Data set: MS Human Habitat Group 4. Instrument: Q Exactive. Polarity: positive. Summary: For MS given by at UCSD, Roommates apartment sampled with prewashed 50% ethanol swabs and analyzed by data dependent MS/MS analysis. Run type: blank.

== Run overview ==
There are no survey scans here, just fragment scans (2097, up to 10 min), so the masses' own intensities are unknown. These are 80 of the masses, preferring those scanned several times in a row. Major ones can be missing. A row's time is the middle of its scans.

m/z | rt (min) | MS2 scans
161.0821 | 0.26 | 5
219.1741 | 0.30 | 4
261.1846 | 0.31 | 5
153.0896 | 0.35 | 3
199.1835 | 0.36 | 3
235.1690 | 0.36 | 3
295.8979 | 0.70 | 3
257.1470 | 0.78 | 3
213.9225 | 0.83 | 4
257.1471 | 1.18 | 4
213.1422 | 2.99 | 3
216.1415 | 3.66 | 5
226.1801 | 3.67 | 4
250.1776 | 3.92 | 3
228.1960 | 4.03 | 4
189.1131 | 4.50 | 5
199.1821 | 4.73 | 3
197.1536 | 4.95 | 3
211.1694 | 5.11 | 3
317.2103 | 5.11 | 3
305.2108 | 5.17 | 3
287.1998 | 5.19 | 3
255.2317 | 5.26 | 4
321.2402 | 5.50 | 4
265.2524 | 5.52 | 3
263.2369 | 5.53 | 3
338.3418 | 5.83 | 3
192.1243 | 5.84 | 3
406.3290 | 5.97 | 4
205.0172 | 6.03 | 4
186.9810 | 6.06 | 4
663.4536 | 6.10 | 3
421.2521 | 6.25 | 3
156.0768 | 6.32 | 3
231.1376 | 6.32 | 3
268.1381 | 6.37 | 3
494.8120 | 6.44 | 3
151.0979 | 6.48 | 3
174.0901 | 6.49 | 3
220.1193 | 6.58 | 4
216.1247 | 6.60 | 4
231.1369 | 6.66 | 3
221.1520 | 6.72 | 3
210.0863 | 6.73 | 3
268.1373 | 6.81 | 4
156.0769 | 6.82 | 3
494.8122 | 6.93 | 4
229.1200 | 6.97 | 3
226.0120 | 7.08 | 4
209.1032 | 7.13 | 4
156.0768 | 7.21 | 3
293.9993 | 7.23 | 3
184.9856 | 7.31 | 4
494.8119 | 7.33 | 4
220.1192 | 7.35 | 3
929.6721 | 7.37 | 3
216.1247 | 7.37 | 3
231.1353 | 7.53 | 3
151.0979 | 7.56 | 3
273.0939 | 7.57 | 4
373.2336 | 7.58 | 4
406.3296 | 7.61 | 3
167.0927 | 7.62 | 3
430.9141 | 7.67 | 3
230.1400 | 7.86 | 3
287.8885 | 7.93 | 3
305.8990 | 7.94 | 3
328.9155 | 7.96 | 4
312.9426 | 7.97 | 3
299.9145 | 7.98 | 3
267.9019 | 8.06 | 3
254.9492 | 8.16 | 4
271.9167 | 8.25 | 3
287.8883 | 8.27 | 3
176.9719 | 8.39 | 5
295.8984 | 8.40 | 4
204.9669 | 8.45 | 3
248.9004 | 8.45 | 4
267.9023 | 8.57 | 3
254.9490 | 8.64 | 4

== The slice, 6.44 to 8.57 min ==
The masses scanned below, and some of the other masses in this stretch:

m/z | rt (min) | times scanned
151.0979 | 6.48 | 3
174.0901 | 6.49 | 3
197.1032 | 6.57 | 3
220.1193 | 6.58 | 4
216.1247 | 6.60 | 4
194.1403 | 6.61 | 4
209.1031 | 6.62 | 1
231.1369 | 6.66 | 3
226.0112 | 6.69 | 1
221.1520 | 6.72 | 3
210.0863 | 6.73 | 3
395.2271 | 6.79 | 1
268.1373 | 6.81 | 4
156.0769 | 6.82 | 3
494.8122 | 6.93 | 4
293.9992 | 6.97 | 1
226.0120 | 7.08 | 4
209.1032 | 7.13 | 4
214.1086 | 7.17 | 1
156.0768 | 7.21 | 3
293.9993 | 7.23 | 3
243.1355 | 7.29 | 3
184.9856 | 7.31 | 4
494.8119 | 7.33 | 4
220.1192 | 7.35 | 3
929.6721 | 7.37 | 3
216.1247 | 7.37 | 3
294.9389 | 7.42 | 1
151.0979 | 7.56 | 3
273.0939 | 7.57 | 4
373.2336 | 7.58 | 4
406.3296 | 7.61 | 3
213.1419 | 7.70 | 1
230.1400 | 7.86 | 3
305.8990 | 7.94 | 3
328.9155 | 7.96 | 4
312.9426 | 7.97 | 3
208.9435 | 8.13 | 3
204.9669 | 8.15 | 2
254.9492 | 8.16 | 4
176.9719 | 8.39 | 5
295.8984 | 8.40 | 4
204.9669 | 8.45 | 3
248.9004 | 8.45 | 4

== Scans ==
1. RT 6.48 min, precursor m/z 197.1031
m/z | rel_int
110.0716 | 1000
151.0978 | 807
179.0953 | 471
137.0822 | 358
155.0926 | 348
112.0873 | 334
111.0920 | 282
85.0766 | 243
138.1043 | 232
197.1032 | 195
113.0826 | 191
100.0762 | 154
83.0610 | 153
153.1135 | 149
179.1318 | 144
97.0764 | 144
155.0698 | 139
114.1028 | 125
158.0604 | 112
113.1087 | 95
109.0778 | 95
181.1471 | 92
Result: Composition C8H13N4O2+; not identified further.
Assigned peaks: 197.1032: C8H13N4O2+ precursor; 155.0926: C6H11N4O+ loss of C2H2O; 155.0698: C6H9N3O2+•; 153.1135: C7H13N4+ loss of CO2; 151.0978: C7H11N4+ loss of CH2O2; 137.0822: C6H9N4+ loss of C2H4O2; 114.1028: C5H12N3+ loss of C3HNO2; 113.0826: C4H9N4+ loss of C4H4O2; 112.0873: C5H10N3+ loss of C3H3NO2; 111.0920: C6H11N2+ loss of C2H2N2O2; 110.0716: C5H8N3+ loss of C3H5NO2; 100.0762: C5H10NO+ loss of C3H3N3O; 97.0764: C5H9N2+; 85.0766: C4H9N2+; 83.0610: C4H7N2+

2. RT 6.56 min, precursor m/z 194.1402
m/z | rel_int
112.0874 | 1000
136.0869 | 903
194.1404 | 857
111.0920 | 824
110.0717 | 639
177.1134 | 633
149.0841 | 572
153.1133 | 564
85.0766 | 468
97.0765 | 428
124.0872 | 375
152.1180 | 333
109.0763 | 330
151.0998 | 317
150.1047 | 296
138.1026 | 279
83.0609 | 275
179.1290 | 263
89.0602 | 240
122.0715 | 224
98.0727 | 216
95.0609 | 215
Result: Composition C9H16N5+; not identified further.
Assigned peaks: 194.1404: C9H16N5+ precursor; 153.1133: C7H13N4+ loss of C2H3N; 152.1180: C8H14N3+ loss of CH2N2; 138.1026: C7H12N3+ loss of C2H4N2; 136.0869: C7H10N3+ loss of C2H6N2; 124.0872: C6H10N3+ loss of C3H6N2; 122.0715: C6H8N3+ loss of C3H8N2; 112.0874: C5H10N3+ loss of C4H6N2; 111.0920: C6H11N2+ loss of C3H5N3; 110.0717: C5H8N3+ loss of C4H8N2; 109.0763: C6H9N2+ loss of C3H7N3; 97.0765: C5H9N2+ loss of C4H7N3; 95.0609: C5H7N2+ loss of C4H9N3; 85.0766: C4H9N2+; 83.0609: C4H7N2+

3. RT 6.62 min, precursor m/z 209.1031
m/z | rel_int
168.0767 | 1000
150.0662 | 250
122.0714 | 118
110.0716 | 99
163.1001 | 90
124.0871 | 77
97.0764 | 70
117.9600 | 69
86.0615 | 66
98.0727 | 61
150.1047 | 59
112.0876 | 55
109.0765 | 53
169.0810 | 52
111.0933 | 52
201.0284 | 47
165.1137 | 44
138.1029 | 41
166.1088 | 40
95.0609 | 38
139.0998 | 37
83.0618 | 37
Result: Tentative composition C9H13N4O2+.
Assigned peaks: 168.0767: C7H10N3O2+ loss of C2H3N; 165.1137: C8H13N4+ loss of CO2; 150.0662: C7H8N3O+ loss of C2H5NO; 138.1029: C7H12N3+ loss of C2HNO2; 124.0871: C6H10N3+ loss of C3H3NO2; 122.0714: C6H8N3+ loss of C3H5NO2; 112.0876: C5H10N3+ loss of C4H3NO2; 110.0716: C5H8N3+ loss of C4H5NO2; 109.0765: C6H9N2+; 97.0764: C5H9N2+

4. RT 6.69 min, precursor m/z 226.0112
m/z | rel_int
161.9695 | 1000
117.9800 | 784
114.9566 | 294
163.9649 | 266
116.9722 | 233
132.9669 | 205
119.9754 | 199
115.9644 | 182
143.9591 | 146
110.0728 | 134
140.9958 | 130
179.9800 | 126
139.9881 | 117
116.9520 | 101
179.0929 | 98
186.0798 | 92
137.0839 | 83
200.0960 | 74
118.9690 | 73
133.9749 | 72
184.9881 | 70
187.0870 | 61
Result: Reads as inorganic or metal-containing ion.

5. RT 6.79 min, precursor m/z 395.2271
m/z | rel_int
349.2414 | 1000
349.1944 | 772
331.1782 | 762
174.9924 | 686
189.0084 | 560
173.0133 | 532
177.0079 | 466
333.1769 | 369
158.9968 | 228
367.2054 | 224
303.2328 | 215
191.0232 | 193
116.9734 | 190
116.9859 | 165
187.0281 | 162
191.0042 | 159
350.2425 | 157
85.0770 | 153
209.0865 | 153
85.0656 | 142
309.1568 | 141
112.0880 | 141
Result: Fragments with one fitting formula: 85.0770 C4H9N2+, 85.0656 C5H9O+.

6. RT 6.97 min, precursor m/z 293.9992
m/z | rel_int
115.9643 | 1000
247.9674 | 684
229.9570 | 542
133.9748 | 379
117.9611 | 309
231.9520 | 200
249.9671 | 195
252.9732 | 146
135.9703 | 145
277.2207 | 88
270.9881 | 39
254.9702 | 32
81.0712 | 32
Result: Reads as inorganic or metal-containing ion.

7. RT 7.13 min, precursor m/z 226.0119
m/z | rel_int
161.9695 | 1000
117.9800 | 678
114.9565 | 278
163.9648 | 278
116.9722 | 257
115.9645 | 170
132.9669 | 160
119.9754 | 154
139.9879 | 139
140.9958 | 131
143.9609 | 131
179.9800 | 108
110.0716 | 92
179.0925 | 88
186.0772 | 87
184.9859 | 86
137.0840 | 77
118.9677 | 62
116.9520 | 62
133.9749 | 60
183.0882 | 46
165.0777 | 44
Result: Reads as inorganic or metal-containing ion.

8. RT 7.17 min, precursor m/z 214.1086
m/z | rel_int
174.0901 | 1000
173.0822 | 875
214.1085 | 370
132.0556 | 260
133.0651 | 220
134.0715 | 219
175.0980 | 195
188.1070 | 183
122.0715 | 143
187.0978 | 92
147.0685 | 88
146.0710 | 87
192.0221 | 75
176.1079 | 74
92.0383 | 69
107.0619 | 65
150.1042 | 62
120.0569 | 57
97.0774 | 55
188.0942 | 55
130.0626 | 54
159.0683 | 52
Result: Composition C11H12N5+; not identified further.
Assigned peaks: 214.1085: C11H12N5+ precursor; 188.1070: C10H12N4+•; 188.0942: C9H10N5+ loss of C2H2; 187.0978: C10H11N4+ loss of HCN; 175.0980: C9H11N4+ loss of C2HN; 174.0901: C9H10N4+•; 173.0822: C9H9N4+ loss of C2H3N; 146.0710: C8H8N3+ loss of C3H4N2; 134.0715: C7H8N3+ loss of C4H4N2; 132.0556: C7H6N3+ loss of C4H6N2; 122.0715: C6H8N3+ loss of C5H4N2; 120.0569: C6H6N3+ loss of C5H6N2

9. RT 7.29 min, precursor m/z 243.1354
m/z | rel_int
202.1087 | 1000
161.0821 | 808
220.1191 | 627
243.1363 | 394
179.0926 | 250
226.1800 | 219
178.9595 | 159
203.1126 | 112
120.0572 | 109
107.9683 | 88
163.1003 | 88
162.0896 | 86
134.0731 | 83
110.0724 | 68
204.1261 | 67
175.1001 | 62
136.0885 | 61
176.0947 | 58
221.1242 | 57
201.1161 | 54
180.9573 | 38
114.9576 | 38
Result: Composition C12H15N6+; not identified further. This ion alone may not settle the call.
Assigned peaks: 243.1363: C12H15N6+ precursor; 202.1087: C10H12N5+ loss of C2H3N; 161.0821: C8H9N4+ loss of C4H6N2; 110.0724: C5H8N3+

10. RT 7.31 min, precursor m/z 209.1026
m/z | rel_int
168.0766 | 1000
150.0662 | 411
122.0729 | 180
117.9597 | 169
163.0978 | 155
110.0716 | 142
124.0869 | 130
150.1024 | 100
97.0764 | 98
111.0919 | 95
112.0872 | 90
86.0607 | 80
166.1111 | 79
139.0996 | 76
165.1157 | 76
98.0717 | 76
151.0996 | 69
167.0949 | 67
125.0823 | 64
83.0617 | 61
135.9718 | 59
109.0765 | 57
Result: Tentative composition C9H13N4O2+.
Assigned peaks: 168.0766: C7H10N3O2+ loss of C2H3N; 163.0978: C8H11N4+ loss of CH2O2; 150.1024: C8H12N3+ loss of CHNO2; 150.0662: C7H8N3O+ loss of C2H5NO; 125.0823: C5H9N4+ loss of C4H4O2; 124.0869: C6H10N3+ loss of C3H3NO2; 112.0872: C5H10N3+ loss of C4H3NO2; 111.0919: C6H11N2+ loss of C3H2N2O2; 110.0716: C5H8N3+ loss of C4H5NO2; 109.0765: C6H9N2+; 98.0717: C4H8N3+; 97.0764: C5H9N2+; 86.0607: C4H8NO+

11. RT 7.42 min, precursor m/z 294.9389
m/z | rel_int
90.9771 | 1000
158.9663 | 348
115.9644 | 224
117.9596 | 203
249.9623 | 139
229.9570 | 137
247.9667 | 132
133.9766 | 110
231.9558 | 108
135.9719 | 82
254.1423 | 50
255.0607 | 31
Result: Reads as salt cluster ion.

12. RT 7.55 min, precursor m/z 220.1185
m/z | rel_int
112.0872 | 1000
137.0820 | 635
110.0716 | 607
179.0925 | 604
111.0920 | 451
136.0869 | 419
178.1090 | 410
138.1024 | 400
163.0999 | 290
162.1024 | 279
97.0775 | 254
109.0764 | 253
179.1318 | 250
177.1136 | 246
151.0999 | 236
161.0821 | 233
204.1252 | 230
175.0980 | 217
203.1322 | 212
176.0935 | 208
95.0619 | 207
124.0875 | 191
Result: Tentative composition C10H14N5O+.
Assigned peaks: 179.0925: C8H11N4O+ loss of C2H3N; 178.1090: C8H12N5+ loss of C2H2O; 176.0935: C8H10N5+ loss of C2H4O; 175.0980: C9H11N4+ loss of CH3NO; 162.1024: C9H12N3+ loss of CH2N2O; 161.0821: C8H9N4+ loss of C2H5NO; 138.1024: C7H12N3+ loss of C3H2N2O; 137.0820: C6H9N4+ loss of C4H5NO; 136.0869: C7H10N3+ loss of C3H4N2O; 124.0875: C6H10N3+ loss of C4H4N2O; 112.0872: C5H10N3+; 111.0920: C6H11N2+; 110.0716: C5H8N3+; 109.0764: C6H9N2+

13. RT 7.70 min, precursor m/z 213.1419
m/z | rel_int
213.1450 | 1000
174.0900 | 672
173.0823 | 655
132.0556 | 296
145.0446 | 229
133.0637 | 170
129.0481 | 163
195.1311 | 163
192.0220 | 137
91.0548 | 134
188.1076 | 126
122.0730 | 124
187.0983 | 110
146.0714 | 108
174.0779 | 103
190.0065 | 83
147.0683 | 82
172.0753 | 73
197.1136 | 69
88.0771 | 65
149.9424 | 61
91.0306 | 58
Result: Neutral losses: H2O to 195.1311.

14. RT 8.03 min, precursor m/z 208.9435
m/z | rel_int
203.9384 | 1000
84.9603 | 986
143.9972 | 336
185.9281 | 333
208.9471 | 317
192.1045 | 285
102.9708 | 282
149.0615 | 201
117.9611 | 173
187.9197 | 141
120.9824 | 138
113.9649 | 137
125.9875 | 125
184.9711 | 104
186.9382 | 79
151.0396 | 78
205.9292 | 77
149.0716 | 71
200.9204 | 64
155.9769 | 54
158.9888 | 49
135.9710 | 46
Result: Reads as inorganic or metal-containing ion.

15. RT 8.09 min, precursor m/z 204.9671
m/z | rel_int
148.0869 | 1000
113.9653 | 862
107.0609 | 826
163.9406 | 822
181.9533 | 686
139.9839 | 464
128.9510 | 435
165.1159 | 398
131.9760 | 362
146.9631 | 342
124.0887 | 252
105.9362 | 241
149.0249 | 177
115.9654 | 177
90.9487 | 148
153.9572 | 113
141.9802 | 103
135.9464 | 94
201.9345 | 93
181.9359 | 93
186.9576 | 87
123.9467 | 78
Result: Reads as inorganic or metal-containing ion.

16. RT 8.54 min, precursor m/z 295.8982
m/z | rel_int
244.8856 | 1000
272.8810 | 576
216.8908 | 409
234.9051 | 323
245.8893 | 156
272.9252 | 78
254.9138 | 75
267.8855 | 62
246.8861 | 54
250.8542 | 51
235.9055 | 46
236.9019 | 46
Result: Reads as inorganic or metal-containing ion.

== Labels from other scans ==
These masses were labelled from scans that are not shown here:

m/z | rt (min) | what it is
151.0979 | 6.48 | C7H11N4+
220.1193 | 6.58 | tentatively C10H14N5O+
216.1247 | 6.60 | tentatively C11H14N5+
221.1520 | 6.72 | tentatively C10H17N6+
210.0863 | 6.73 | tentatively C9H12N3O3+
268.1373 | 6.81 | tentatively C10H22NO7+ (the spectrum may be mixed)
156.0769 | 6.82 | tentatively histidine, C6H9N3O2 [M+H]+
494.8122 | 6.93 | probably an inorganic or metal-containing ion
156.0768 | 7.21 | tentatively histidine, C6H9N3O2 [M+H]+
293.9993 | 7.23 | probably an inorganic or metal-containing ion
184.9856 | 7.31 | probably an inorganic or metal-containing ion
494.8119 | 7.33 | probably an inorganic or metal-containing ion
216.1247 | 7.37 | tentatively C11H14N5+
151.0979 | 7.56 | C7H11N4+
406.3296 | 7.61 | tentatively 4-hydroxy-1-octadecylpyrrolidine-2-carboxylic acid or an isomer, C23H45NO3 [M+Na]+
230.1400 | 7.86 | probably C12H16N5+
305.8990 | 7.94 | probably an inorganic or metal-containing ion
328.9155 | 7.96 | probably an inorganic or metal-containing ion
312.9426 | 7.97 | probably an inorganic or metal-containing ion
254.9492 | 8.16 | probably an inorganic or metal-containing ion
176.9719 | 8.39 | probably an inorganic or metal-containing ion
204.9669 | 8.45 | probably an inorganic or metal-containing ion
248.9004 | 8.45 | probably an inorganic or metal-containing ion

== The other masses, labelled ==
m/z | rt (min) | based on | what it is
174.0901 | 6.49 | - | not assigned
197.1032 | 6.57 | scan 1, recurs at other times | C8H13N4O2+ (perhaps background, or a peak's tail)
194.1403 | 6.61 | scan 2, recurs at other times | C9H16N5+ (perhaps background, or a peak's tail)
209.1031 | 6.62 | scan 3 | tentatively C9H13N4O2+
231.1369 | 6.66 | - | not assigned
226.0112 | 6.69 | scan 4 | probably an inorganic or metal-containing ion
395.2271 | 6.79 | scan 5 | not assigned
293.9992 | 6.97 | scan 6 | probably an inorganic or metal-containing ion
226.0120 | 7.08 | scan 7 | probably an inorganic or metal-containing ion
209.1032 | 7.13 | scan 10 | tentatively C9H13N4O2+
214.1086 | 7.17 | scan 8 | C11H12N5+
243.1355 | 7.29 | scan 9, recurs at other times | probably C12H15N6+ (perhaps background, or a peak's tail)
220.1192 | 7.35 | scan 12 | tentatively C10H14N5O+
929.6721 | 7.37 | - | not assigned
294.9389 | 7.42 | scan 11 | probably a salt cluster ion
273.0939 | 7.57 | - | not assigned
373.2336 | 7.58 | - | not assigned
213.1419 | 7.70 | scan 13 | not assigned
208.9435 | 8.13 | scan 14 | probably an inorganic or metal-containing ion
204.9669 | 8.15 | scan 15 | probably an inorganic or metal-containing ion
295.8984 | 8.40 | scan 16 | probably an inorganic or metal-containing ion